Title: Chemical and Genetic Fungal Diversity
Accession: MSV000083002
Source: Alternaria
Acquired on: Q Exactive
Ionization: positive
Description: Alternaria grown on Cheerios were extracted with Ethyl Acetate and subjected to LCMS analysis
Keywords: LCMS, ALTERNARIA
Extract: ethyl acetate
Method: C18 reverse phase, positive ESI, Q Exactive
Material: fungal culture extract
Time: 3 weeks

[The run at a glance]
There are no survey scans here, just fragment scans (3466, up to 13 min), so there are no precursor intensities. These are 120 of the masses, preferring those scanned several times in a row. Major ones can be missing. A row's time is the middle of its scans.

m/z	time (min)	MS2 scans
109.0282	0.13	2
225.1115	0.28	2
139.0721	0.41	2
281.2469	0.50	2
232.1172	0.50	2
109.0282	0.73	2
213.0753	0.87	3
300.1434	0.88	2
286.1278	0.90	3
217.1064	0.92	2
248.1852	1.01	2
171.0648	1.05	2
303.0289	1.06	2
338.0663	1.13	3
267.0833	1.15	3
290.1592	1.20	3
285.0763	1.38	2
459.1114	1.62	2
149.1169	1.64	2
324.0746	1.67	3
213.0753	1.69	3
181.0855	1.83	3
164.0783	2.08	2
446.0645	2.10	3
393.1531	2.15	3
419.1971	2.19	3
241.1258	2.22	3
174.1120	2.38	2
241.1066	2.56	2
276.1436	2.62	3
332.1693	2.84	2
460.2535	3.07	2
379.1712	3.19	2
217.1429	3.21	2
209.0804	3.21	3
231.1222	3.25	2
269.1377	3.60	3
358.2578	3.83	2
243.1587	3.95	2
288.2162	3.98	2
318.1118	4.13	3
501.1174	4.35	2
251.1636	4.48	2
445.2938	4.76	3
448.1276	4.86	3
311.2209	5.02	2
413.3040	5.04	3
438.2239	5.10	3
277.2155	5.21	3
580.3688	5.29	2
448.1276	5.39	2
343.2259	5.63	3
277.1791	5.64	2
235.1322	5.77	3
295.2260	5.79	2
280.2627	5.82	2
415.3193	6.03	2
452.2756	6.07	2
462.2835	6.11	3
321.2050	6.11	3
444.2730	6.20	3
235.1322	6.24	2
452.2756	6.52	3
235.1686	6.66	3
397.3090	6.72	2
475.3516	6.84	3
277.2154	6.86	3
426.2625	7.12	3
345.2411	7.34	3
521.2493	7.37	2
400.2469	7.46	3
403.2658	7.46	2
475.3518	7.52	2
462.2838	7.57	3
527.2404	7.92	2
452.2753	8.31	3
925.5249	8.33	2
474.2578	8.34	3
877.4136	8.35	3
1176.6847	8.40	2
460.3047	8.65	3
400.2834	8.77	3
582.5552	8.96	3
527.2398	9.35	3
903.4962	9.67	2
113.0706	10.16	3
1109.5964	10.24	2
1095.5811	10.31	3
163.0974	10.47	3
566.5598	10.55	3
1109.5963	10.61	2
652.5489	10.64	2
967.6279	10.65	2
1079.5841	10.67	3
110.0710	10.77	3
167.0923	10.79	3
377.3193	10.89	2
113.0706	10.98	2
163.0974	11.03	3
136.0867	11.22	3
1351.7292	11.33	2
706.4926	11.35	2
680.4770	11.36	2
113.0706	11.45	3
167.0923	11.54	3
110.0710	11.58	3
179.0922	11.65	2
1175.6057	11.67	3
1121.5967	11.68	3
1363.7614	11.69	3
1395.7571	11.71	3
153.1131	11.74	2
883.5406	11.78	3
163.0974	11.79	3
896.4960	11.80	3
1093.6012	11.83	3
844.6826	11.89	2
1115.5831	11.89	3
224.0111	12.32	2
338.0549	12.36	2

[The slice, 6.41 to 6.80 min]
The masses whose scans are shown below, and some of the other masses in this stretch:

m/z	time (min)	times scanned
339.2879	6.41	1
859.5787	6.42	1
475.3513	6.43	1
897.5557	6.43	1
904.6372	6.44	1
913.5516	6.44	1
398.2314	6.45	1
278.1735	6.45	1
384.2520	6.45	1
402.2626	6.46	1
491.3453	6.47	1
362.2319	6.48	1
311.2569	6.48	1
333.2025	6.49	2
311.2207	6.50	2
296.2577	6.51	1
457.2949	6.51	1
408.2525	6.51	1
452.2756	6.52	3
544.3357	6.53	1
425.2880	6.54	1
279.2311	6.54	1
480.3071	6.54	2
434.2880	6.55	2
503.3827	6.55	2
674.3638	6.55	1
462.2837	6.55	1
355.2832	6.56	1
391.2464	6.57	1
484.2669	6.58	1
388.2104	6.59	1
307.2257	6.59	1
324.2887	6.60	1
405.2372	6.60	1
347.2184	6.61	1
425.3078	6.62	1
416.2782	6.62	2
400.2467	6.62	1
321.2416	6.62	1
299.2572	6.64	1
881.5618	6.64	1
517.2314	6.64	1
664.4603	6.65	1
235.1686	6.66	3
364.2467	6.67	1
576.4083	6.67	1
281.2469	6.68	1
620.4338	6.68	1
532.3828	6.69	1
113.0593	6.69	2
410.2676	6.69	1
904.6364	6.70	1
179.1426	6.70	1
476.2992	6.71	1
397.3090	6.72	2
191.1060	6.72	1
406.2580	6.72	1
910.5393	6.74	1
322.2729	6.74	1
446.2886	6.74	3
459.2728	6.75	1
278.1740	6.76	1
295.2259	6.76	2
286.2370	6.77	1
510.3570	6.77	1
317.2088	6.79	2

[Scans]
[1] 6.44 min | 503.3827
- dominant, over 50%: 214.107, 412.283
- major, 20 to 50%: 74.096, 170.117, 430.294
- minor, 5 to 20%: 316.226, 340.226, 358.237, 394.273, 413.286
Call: Ranked ion formulas (unconfirmed): C30H51N2O4+, score 0.18. By mass alone: 170.117 C9H16NO2+, 74.096 C4H12N+.

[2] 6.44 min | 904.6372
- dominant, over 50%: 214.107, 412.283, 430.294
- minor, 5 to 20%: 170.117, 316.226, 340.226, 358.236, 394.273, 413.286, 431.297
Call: By mass alone: 170.117 C9H16NO2+.

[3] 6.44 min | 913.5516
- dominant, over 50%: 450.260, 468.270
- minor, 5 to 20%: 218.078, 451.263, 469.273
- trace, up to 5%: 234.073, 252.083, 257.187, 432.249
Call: Tentative composition C52H78N2NaO10+. (p = 0.83).
Annotated peaks:
- 218.078 C10H13NNaO3+
- 450.260 C26H37NNaO4+
- 468.270 C26H39NNaO5+

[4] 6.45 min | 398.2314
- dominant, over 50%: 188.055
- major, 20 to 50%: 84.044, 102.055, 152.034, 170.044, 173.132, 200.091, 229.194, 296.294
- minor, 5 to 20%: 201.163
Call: Likely formula C24H31NO4 ([M+H]+, ion C24H32NO4+). (p = 0.91). Likely class: Pyrrolines.
Annotated peaks:
- 84.044 C4H6NO+
- 102.055 C4H8NO2+
- 152.034 C7H6NO3+
- 170.044 C7H8NO4+
- 173.132 C13H17+
- 200.091 C9H14NO4+
- 201.163 C15H21+
- 229.194 C17H25+
Ranked candidates for C24H31NO4 [M+H]+:
- Altercrasin E, CC=CC1C=C2C=CC3CC(C)CCC3C2(C)C(=O)C12C(=O)NC(C(C)O)C2=O 0.15
- CC=CC=CC1C=CC2CC(C)C=CC2C1(C)C(O)=C1C(=O)NC(C(C)O)C1=O (in silico) 0.10
- something else 0.75

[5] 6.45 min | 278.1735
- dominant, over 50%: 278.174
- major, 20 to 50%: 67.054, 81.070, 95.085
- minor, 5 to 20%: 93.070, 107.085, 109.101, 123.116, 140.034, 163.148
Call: Likely formula C16H23NO3 ([M+H]+, ion C16H24NO3+). (p = 0.96).
Annotated peaks:
- 67.054 C5H7+
- 81.070 C6H9+
- 93.070 C7H9+
- 95.085 C7H11+
- 107.085 C8H11+
- 109.101 C8H13+
- 123.116 C9H15+
- 140.034 C6H6NO3+
- 163.148 C12H19+
- 278.174 C16H24NO3+ precursor
Ranked candidates for C16H23NO3 [M+H]+:
- Cordypyridone B, C=CC1(C)CC(C)CC(C)C1c1c(O)ccn(O)c1=O 0.17
- CC1CC(C)C2c3c(ccn(O)c3=O)OC(C)C2(C)C1 0.08
- Asperpyridone A, COn1ccc2c(c1=O)C1C(C)CC(C)CC1C(C)O2 0.04
- Hypocrellutin A, CC1CC(C)C2c3c(ccn(O)c3=O)OC(C)(C1)C2C 0.04
- Methyl pyridoxatin, C=CC1CC(C)CC(C)C1c1c(O)ccn(OC)c1=O 0.03
- something else 0.64

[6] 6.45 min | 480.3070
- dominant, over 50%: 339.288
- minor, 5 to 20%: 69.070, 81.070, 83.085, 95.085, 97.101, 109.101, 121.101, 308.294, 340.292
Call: LPE 18:1, C23H46NO7P, [M+H]+; lysophosphatidylethanolamine by its class-specific fragments.
Annotated peaks:
- 69.070 C5H9+
- 81.070 C6H9+
- 83.085 C6H11+
- 95.085 C7H11+
- 97.101 C7H13+
- 109.101 C8H13+
- 121.101 C9H13+
- 308.294 C20H38NO+
- 339.288 C21H39O3+

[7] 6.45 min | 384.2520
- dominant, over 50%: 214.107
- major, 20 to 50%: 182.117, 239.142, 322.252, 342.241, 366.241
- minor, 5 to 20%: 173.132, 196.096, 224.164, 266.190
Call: Tentative composition C24H34NO3+. (p = 0.81).
Annotated peaks:
- 173.132 C13H17+
- 182.117 C10H16NO2+
- 196.096 C10H14NO3+
- 224.164 C13H22NO2+
- 239.142 C17H19O+
- 266.190 C19H24N+
- 322.252 C23H32N+ (loss of CH2O3)
- 342.241 C22H32NO2+ (loss of C2H2O)
- 366.241 C24H32NO2+ (loss of H2O)

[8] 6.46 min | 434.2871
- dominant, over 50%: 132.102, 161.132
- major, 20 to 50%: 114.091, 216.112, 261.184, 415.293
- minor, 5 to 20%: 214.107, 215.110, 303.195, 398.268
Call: Tentative composition C25H40NO5+. A better scan would help confirm this. (p = 0.67).
Annotated peaks:
- 114.091 C6H12NO+
- 132.102 C6H14NO2+
- 161.132 C12H17+
- 214.107 C10H16NO4+
- 261.184 C17H25O2+
- 303.195 C19H27O3+
- 398.268 C25H36NO3+ (loss of 2 H2O)

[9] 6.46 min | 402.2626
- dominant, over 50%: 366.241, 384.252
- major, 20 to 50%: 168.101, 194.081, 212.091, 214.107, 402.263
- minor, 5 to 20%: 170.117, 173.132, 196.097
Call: Likely formula C24H35NO4 ([M+H]+, ion C24H36NO4+). (p = 0.96).
Annotated peaks:
- 168.101 C9H14NO2+
- 170.117 C9H16NO2+
- 173.132 C13H17+
- 194.081 C10H12NO3+
- 196.097 C10H14NO3+
- 212.091 C10H14NO4+
- 214.107 C10H16NO4+
- 366.241 C24H32NO2+ (loss of 2 H2O)
- 384.252 C24H34NO3+ (loss of H2O)
- 402.263 C24H36NO4+ precursor
Ranked candidates for C24H35NO4 [M+H]+:
- Aspochalasin D, CC1=CC2C=C(C)C(C)C3C(CC(C)C)N=C(O)C23C(=O)C=CC(O)C(O)CC1 0.39
- CC1=CC2C=C(C)C(C)C3C(CC(C)C)NC(=O)C23OC(=O)C=CCC(O)CC1 0.04
- CC1=CC2CCCC(C)C2C(C(O)=C2C(=O)C(C(C)C)N(C)C2=O)C1C1OC1C 0.04
- CC=CC=CC1CCC2CC(C)CCC2C1(C)C(O)=C1C(=O)NC(C(C)O)C1=O 0.04
- Aspochalasin J, CC1=CC2C=C(C)C(C)C3C(CC(C)C)NC(=O)C23OC(=O)C=CC(O)CCC1 0.03
- something else 0.46

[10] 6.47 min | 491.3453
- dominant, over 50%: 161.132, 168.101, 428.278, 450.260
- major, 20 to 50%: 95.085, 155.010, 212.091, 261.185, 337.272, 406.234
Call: Tentative composition C28H47N2O5+. A better scan would help confirm this. (p = 0.72).
Annotated peaks:
- 95.085 C7H11+
- 161.132 C12H17+
- 168.101 C9H14NO2+
- 212.091 C10H14NO4+
- 261.185 C17H25O2+
- 337.272 C21H37O3+
- 428.278 C26H38NO4+

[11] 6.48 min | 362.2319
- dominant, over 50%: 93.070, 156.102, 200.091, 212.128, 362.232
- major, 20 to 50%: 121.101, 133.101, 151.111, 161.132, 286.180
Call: Likely formula C21H31NO4 ([M+H]+, ion C21H32NO4+). (p = 0.81).
Annotated peaks:
- 93.070 C7H9+
- 121.101 C9H13+
- 133.101 C10H13+
- 151.111 C10H15O+
- 156.102 C8H14NO2+
- 161.132 C12H17+
- 200.091 C9H14NO4+
- 212.128 C11H18NO3+
- 286.180 C18H24NO2+ (loss of C3H8O2)
- 362.232 C21H32NO4+ precursor

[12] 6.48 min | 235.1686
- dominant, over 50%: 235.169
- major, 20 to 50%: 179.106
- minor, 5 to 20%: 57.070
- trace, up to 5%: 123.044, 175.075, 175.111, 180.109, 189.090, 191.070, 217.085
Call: Likely formula C15H22O2 ([M+H]+, ion C15H23O2+). (p = 0.95).
Annotated peaks:
- 57.070 C4H9+
- 123.044 C7H7O2+
- 179.106 C11H15O2+ (loss of C4H8)
- 235.169 C15H23O2+ precursor
Ranked candidates for C15H22O2 [M+H]+:
- 3,5-Ditert-butyl-4-hydroxybenzaldehyde, CC(C)(C)c1cc(C=O)cc(C(C)(C)C)c1O 0.38
- 3,5-Di-tert-butylsalicylaldehyde, CC(C)(C)c1cc(C=O)c(O)c(C(C)(C)C)c1 0.19
- 3,5-Di-tert-butylbenzoic acid, CC(C)(C)c1cc(C(=O)O)cc(C(C)(C)C)c1 0.04
- something else 0.39

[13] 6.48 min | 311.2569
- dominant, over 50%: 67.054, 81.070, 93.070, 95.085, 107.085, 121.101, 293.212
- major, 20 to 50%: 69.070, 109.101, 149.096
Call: Composition C19H35O3+; not identified further. (p = 1.00).
Annotated peaks:
- 67.054 C5H7+
- 69.070 C5H9+
- 81.070 C6H9+
- 93.070 C7H9+
- 95.085 C7H11+
- 107.085 C8H11+
- 109.101 C8H13+
- 121.101 C9H13+
- 149.096 C10H13O+

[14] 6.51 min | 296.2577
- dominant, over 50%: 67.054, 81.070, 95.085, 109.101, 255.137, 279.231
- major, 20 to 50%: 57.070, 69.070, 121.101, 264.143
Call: Composition C18H34NO2+; not identified further. (p = 1.00).
Annotated peaks:
- 57.070 C4H9+
- 67.054 C5H7+
- 69.070 C5H9+
- 81.070 C6H9+
- 95.085 C7H11+
- 109.101 C8H13+
- 121.101 C9H13+
- 279.231 C18H31O2+ (loss of NH3)

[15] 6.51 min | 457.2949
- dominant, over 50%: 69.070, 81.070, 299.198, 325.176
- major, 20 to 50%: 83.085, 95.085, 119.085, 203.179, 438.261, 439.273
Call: Composition C28H41O5+; not identified further. A better scan would help confirm this. (p = 0.91).
Annotated peaks:
- 69.070 C5H9+
- 81.070 C6H9+
- 83.085 C6H11+
- 95.085 C7H11+
- 119.085 C9H11+
- 203.179 C15H23+

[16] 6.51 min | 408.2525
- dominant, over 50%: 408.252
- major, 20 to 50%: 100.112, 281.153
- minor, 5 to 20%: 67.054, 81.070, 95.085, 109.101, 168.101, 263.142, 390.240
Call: Precursor ion composition C26H34NO3+; no structure assigned.
Annotated peaks:
- 67.054 C5H7+
- 81.070 C6H9+
- 95.085 C7H11+
- 100.112 C6H14N+
- 109.101 C8H13+
- 168.101 C9H14NO2+
- 263.142 C19H19O+
- 281.153 C19H21O2+
- 390.240 C26H32NO2+ (loss of H2O)
- 408.252 C26H34NO3+ precursor

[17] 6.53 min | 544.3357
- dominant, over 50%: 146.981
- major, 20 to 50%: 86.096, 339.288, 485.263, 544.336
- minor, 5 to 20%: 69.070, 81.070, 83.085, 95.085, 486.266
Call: [M+Na]+ of LPC 18:1, C26H52NO7P. (p = 0.90).
Annotated peaks:
- 69.070 C5H9+
- 81.070 C6H9+
- 83.085 C6H11+
- 86.096 C5H12N+
- 95.085 C7H11+
- 146.981 C2H5NaO4P+
- 339.288 C21H39O3+
- 485.263 C23H43NaO7P+ (loss of C3H9N)
- 544.336 C26H52NNaO7P+ precursor

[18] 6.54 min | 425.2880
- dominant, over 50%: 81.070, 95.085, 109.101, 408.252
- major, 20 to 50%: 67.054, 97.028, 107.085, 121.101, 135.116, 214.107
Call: Likely formula C24H40O6 ([M+H]+, ion C24H41O6+). (p = 0.84).
Annotated peaks:
- 67.054 C5H7+
- 81.070 C6H9+
- 95.085 C7H11+
- 97.028 C5H5O2+
- 107.085 C8H11+
- 109.101 C8H13+
- 121.101 C9H13+
- 135.116 C10H15+
Ranked candidates for C24H40O6 [M+H]+:
- AKML B, CC1CCCC=CCCCCCCCCC(O)C(O)C2OC2C(O)CC=CC(=O)O1 0.33
- CC(O)CC(O)CC1CCCC=CCCCCCCCC2OC2C(O)C=CC(=O)O1 (in silico) 0.05
- CC1CCCC=CCCCCCCCCC(O)CC2OC2C(O)C(O)C=CC(=O)O1 (in silico) 0.03
- something else 0.59

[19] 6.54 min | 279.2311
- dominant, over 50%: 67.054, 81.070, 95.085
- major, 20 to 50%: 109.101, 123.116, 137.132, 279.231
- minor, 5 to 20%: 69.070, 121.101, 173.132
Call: Composition C18H31O2+; not identified further. (p = 1.00). Likely class: Fatty Acyls.
Annotated peaks:
- 67.054 C5H7+
- 69.070 C5H9+
- 81.070 C6H9+
- 95.085 C7H11+
- 109.101 C8H13+
- 121.101 C9H13+
- 123.116 C9H15+
- 137.132 C10H17+
- 279.231 C18H31O2+ precursor

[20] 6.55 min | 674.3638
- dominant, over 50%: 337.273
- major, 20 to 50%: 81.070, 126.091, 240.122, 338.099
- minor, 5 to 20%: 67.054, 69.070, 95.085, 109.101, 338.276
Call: By mass alone: 126.091 C7H12NO+, 109.101 C8H13+, 95.085 C7H11+, 81.070 C6H9+, 69.070 C5H9+, 67.054 C5H7+.

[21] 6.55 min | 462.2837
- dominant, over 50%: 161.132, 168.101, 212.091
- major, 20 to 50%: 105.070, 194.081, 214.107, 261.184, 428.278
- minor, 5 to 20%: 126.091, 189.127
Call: Likely formula C26H39NO6 ([M+H]+, ion C26H40NO6+). (p = 0.95).
Annotated peaks:
- 105.070 C8H9+
- 126.091 C7H12NO+
- 161.132 C12H17+
- 168.101 C9H14NO2+
- 189.127 C13H17O+
- 194.081 C10H12NO3+
- 212.091 C10H14NO4+
- 214.107 C10H16NO4+
- 261.184 C17H25O2+

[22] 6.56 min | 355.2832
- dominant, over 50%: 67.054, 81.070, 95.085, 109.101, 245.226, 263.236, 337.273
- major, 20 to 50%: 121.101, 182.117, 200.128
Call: Likely formula C21H38O4 ([M+H]+, ion C21H39O4+). (p = 0.95).
Annotated peaks:
- 67.054 C5H7+
- 81.070 C6H9+
- 95.085 C7H11+
- 109.101 C8H13+
- 121.101 C9H13+
- 245.226 C18H29+
- 263.236 C18H31O+ (loss of C3H8O3)
- 337.273 C21H37O3+ (loss of H2O)

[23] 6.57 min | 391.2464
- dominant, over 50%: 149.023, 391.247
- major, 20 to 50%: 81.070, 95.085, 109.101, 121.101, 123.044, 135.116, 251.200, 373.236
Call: Composition C23H35O5+; not identified further. (p = 1.00).
Annotated peaks:
- 81.070 C6H9+
- 95.085 C7H11+
- 109.101 C8H13+
- 121.101 C9H13+
- 123.044 C7H7O2+
- 135.116 C10H15+
- 149.023 C8H5O3+
- 251.200 C16H27O2+
- 373.236 C23H33O4+ (loss of H2O)
- 391.247 C23H35O5+ precursor

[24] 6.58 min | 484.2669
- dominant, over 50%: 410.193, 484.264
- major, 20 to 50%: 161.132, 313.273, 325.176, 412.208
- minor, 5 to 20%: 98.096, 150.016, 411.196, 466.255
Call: Elutes with scan 21, and the two masses fit one molecule, C26H39NO6, as [M+H]+ there and [M+Na]+ here. Without that clue: Ranked ion formulas (unconfirmed): C21H43NO9P+, score 0.56; C26H39NNaO6+, score 0.10. If right, neutral C21H42NO9P, [M+H]+. Under C21H43NO9P+: fragment formulas: 466.255 C21H41NO8P+, 412.208 C17H35NO8P+, 410.193 C17H33NO8P+, 325.176 C14H30O6P+, 313.273 C19H37O3+, 161.132 C12H17+, 98.096 C6H12N+.

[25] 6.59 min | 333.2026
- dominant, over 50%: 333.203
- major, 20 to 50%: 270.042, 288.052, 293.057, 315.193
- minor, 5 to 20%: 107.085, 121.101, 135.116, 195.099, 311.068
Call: Likely formula C18H30O4 ([M+Na]+, ion C18H30NaO4+).

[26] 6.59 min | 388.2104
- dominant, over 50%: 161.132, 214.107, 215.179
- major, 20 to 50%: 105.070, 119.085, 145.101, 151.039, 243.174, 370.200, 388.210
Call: Composition C22H30NO5+; not identified further. (p = 0.99).
Annotated peaks:
- 105.070 C8H9+
- 119.085 C9H11+
- 145.101 C11H13+
- 151.039 C8H7O3+
- 161.132 C12H17+
- 214.107 C10H16NO4+
- 215.179 C16H23+
- 243.174 C17H23O+
- 370.200 C22H28NO4+ (loss of H2O)
- 388.210 C22H30NO5+ precursor

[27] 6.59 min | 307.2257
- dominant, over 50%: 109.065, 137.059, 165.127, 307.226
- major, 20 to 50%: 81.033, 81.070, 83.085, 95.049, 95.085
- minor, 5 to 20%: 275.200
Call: Composition C19H31O3+; not identified further. (p = 1.00).
Annotated peaks:
- 81.033 C5H5O+
- 81.070 C6H9+
- 83.085 C6H11+
- 95.049 C6H7O+
- 95.085 C7H11+
- 109.065 C7H9O+
- 137.059 C8H9O2+
- 165.127 C11H17O+
- 275.200 C18H27O2+ (loss of CH4O)
- 307.226 C19H31O3+ precursor

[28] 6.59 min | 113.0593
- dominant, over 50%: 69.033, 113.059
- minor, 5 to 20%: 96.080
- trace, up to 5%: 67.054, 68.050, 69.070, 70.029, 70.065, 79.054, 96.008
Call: Tentatively (Hydroxyethyl)methacrylate, C=C(C)C(=O)OCCO (C6H10O3, [M+H-H2O]+). (p = 0.67).
Annotated peaks:
- 67.054 C5H7+ (loss of CH2O2)
- 69.033 C4H5O+ (loss of C2H4O)
- 113.059 C6H9O2+ precursor
Ranked candidates for C6H10O3 [M+H-H2O]+:
- (Hydroxyethyl)methacrylate, C=C(C)C(=O)OCCO 0.67
- something else 0.33

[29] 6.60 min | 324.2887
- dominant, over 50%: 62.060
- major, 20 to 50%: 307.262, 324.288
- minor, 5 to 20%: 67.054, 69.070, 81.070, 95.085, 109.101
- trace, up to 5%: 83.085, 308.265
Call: [M+H]+ of NAE 18:2, C20H37NO2. (p = 0.96).
Annotated peaks:
- 62.060 C2H8NO+
- 67.054 C5H7+
- 69.070 C5H9+
- 81.070 C6H9+
- 83.085 C6H11+
- 95.085 C7H11+
- 109.101 C8H13+
- 307.262 C20H35O2+ (loss of NH3)
- 324.288 C20H38NO2+ precursor

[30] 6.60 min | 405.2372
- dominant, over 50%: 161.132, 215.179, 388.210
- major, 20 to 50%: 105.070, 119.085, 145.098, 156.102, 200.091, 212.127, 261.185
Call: Composition C22H33N2O5+; not identified further. (p = 1.00).
Annotated peaks:
- 105.070 C8H9+
- 119.085 C9H11+
- 156.102 C8H14NO2+
- 161.132 C12H17+
- 200.091 C9H14NO4+
- 212.127 C11H18NO3+
- 215.179 C16H23+
- 261.185 C17H25O2+
- 388.210 C22H30NO5+ (loss of NH3)

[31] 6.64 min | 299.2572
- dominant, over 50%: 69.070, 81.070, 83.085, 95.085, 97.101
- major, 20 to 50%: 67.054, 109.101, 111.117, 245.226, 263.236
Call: Composition C18H35O3+; not identified further. (p = 1.00).
Annotated peaks:
- 67.054 C5H7+
- 69.070 C5H9+
- 81.070 C6H9+
- 83.085 C6H11+
- 95.085 C7H11+
- 97.101 C7H13+
- 109.101 C8H13+
- 111.117 C8H15+
- 245.226 C18H29+ (loss of 3 H2O)
- 263.236 C18H31O+ (loss of 2 H2O)

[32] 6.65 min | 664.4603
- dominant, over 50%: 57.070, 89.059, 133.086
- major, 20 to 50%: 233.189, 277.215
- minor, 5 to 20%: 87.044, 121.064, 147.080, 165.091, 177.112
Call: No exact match. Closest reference: Nonoxynol-9, CCCCCCCCCc1ccc(OCCOCCOCCOCCOCCOCCOCCOCCOCCO)cc1 ([M+NH4]+ 634.4525), shifted by +30.0106 (+CH2O). 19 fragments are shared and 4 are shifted. So [M+NH4]+ of C34H62O11. The formula is firmer than the structure.
Annotated peaks:
- 57.070 C4H9+
- 87.044 C4H7O2+
- 89.059 C4H9O2+
- 121.064 C8H9O+
- 133.086 C6H13O3+
- 147.080 C10H11O+
- 165.091 C10H13O2+
- 177.112 C8H17O4+
- 277.215 C18H29O2+

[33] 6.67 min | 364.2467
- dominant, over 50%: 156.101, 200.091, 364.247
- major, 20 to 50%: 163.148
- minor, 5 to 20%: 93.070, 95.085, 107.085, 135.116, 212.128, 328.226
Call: Composition C21H34NO4+; not identified further. (p = 0.95).
Annotated peaks:
- 93.070 C7H9+
- 95.085 C7H11+
- 107.085 C8H11+
- 135.116 C10H15+
- 156.101 C8H14NO2+
- 163.148 C12H19+
- 200.091 C9H14NO4+
- 212.128 C11H18NO3+
- 328.226 C21H30NO2+ (loss of 2 H2O)
- 364.247 C21H34NO4+ precursor

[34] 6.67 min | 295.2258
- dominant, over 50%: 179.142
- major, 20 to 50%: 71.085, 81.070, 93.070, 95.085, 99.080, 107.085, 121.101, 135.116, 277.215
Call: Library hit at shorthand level: FA 18:3;O | C18H30O3 | [M+H]+. Only the carbons, unsaturation and extra oxygens of the chain are known.
Annotated peaks:
- 71.085 C5H11+
- 81.070 C6H9+
- 93.070 C7H9+
- 95.085 C7H11+
- 99.080 C6H11O+
- 107.085 C8H11+
- 121.101 C9H13+
- 135.116 C10H15+
- 179.142 C12H19O+
- 277.215 C18H29O2+ (loss of H2O)

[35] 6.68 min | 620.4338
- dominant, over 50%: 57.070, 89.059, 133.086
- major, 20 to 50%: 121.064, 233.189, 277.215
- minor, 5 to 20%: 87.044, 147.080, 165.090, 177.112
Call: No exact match. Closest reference: Nonoxynol-9, CCCCCCCCCc1ccc(OCCOCCOCCOCCOCCOCCOCCOCCOCCO)cc1 ([M+NH4]+ 634.4525), shifted by -14.0157 (-CH2). 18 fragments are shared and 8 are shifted. That gives C32H58O10 ([M+NH4]+). Reads as one CH2 fewer (demethylated form or lower homolog). The link is tentative.
Annotated peaks:
- 57.070 C4H9+
- 87.044 C4H7O2+
- 89.059 C4H9O2+
- 121.064 C8H9O+
- 133.086 C6H13O3+
- 147.080 C10H11O+
- 165.090 C10H13O2+
- 177.112 C8H17O4+
- 233.189 C16H25O+
- 277.215 C18H29O2+

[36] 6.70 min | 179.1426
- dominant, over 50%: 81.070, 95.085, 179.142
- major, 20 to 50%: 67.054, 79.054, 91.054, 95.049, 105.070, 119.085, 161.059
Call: Composition C12H19O+; not identified further. (p = 1.00).
Annotated peaks:
- 67.054 C5H7+
- 79.054 C6H7+
- 81.070 C6H9+ (loss of C6H10O)
- 91.054 C7H7+ (loss of C5H12O)
- 95.049 C6H7O+ (loss of C6H12)
- 95.085 C7H11+ (loss of C5H8O)
- 105.070 C8H9+ (loss of C4H10O)
- 119.085 C9H11+ (loss of C3H8O)
- 179.142 C12H19O+ precursor

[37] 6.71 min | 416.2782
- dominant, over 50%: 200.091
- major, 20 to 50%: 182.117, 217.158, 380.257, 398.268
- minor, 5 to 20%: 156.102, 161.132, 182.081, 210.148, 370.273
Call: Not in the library, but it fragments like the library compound (CCC(C)c1c(O)c(C(=O)C2C3C(C)CC(C)CC3C=CC2C2(C)OC2C)c(O)n1C) offset by -14.0157 = -CH2. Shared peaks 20, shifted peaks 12. So [M+H]+ of C25H37NO4. The scaffold is a hypothesis.
Annotated peaks:
- 156.102 C8H14NO2+
- 161.132 C12H17+
- 182.081 C9H12NO3+
- 182.117 C10H16NO2+
- 200.091 C9H14NO4+
- 210.148 C12H20NO2+
- 217.158 C15H21O+
- 370.273 C24H36NO2+ (loss of CH2O2)
- 380.257 C25H34NO2+ (loss of 2 H2O)
- 398.268 C25H36NO3+ (loss of H2O)

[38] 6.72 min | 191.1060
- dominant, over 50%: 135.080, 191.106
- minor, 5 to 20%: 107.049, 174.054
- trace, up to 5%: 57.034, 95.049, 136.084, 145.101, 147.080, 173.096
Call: Composition C12H15O2+; not identified further. (p = 1.00).
Annotated peaks:
- 57.034 C3H5O+
- 107.049 C7H7O+ (loss of C5H8O)
- 135.080 C9H11O+ (loss of C3H4O)
- 147.080 C10H11O+ (loss of C2H4O)
- 191.106 C12H15O2+ precursor

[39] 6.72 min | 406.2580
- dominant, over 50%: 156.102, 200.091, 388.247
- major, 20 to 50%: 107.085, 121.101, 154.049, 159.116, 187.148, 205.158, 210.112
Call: Likely formula C23H35NO5 ([M+H]+, ion C23H36NO5+). (p = 0.93).
Annotated peaks:
- 107.085 C8H11+
- 121.101 C9H13+
- 154.049 C7H8NO3+
- 156.102 C8H14NO2+
- 159.116 C12H15+
- 187.148 C14H19+
- 200.091 C9H14NO4+
- 205.158 C14H21O+
- 210.112 C11H16NO3+
- 388.247 C23H34NO4+ (loss of H2O)

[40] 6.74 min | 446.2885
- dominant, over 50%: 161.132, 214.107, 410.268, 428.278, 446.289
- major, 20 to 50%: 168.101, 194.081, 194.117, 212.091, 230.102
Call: Composition C26H40NO5+; not identified further. (p = 1.00).
Annotated peaks:
- 161.132 C12H17+
- 168.101 C9H14NO2+
- 194.081 C10H12NO3+
- 194.117 C11H16NO2+
- 212.091 C10H14NO4+
- 214.107 C10H16NO4+
- 230.102 C10H16NO5+
- 410.268 C26H36NO3+ (loss of 2 H2O)
- 428.278 C26H38NO4+ (loss of H2O)
- 446.289 C26H40NO5+ precursor

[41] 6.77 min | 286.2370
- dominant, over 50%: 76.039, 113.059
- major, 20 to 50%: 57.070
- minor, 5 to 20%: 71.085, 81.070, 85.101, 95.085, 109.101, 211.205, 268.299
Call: Formula C16H31NO3, ion [M+H]+. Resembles Gly-C14:0 (CCCCCCCCCCCCCC(=O)NCC(=O)O) but not peak for peak; possibly an isomer. Chain, branch and double-bond positions are not determined.
Annotated peaks:
- 57.070 C4H9+
- 71.085 C5H11+
- 76.039 C2H6NO2+
- 81.070 C6H9+
- 85.101 C6H13+
- 95.085 C7H11+
- 109.101 C8H13+

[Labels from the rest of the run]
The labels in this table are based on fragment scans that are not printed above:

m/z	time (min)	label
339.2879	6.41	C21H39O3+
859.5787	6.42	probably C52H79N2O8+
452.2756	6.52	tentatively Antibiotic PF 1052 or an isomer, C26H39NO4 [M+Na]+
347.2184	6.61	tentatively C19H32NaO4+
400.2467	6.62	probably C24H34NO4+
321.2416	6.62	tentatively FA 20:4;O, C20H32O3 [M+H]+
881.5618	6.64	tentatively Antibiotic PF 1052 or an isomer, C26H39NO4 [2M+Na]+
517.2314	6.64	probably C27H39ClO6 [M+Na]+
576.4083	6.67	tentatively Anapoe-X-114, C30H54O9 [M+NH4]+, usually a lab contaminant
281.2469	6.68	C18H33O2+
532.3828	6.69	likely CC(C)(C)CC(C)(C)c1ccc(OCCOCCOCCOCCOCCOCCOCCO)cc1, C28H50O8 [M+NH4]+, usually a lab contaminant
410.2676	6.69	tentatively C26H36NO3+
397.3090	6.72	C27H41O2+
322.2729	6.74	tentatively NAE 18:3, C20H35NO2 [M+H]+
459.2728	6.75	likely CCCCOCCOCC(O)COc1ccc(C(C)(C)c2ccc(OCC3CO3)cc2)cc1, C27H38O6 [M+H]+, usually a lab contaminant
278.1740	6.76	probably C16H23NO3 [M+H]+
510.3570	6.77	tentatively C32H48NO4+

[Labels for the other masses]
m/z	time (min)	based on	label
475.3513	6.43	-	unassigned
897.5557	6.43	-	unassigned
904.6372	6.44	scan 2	unassigned
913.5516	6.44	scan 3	tentatively C52H78N2NaO10+
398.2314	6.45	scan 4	probably C24H31NO4 [M+H]+
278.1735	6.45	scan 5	probably C16H23NO3 [M+H]+
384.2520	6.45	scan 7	tentatively C24H34NO3+
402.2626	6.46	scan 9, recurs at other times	probably C24H35NO4 [M+H]+ (perhaps background, or a peak's tail)
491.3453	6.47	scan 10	tentatively C28H47N2O5+
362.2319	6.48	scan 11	probably C21H31NO4 [M+H]+
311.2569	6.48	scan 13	C19H35O3+
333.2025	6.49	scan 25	probably C18H30O4 [M+Na]+
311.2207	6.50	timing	probably [M+H]+ of the molecule that gives 333.2025 (C18H30O4)
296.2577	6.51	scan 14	C18H34NO2+
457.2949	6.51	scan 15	probably C28H41O5+
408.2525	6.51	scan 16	C26H34NO3+
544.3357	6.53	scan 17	LPC 18:1, C26H52NO7P [M+Na]+
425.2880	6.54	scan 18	probably C24H40O6 [M+H]+
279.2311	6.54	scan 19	C18H31O2+
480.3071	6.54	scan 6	LPE 18:1, C23H46NO7P [M+H]+
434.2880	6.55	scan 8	tentatively C25H40NO5+
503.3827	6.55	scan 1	unassigned
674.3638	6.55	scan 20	unassigned
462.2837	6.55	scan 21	probably C26H39NO6 [M+H]+
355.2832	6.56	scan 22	probably C21H38O4 [M+H]+
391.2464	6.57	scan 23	C23H35O5+
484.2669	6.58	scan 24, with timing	probably [M+Na]+ of the molecule that gives 462.2837 (C26H39NO6)
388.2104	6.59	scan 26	C22H30NO5+
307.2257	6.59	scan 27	C19H31O3+
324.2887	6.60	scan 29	NAE 18:2, C20H37NO2 [M+H]+
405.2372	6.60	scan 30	C22H33N2O5+
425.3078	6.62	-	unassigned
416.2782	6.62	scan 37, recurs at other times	probably C25H37NO4 [M+H]+ (perhaps background, or a peak's tail)
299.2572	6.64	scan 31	C18H35O3+
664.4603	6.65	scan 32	probably C34H62O11 [M+NH4]+
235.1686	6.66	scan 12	probably C15H22O2 [M+H]+
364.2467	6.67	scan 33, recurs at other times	C21H34NO4+ (perhaps background, or a peak's tail)
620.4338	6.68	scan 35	probably C32H58O10 [M+NH4]+
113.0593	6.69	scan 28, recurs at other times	tentatively (Hydroxyethyl)methacrylate, C6H10O3 [M+H-H2O]+, usually a lab contaminant (perhaps background, or a peak's tail)
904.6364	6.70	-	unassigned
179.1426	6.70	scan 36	C12H19O+
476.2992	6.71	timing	probably [M+NH4]+ of the molecule that gives 459.2728 (C27H38O6), usually a lab contaminant
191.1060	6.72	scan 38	C12H15O2+
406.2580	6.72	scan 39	probably C23H35NO5 [M+H]+
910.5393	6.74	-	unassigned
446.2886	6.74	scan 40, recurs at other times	C26H40NO5+ (perhaps background, or a peak's tail)
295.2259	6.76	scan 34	putatively FA 18:3;O, C18H30O3 [M+H]+
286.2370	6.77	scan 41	tentatively Gly-C14:0 or an isomer, C16H31NO3 [M+H]+
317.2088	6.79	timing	probably [M+Na]+ of the molecule that gives 295.2259 (putatively FA 18:3;O)

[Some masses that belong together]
- At 6.49 min, 2 masses probably come from one molecule, C18H30O4: 333.2025 [M+Na]+ and 311.2207 [M+H]+.
- At 6.55 min, 2 masses probably come from one molecule, C26H39NO6: 462.2837 [M+H]+ and 484.2669 [M+Na]+.
- At 6.75 min, 2 masses probably come from one molecule, likely CCCCOCCOCC(O)COc1ccc(C(C)(C)c2ccc(OCC3CO3)cc2)cc1 (C27H38O6), usually a lab contaminant: 459.2728 [M+H]+ and 476.2992 [M+NH4]+.
- At 6.76 min, 2 masses probably come from one molecule, putatively FA 18:3;O (C18H30O3): 295.2259 [M+H]+ and 317.2088 [M+Na]+.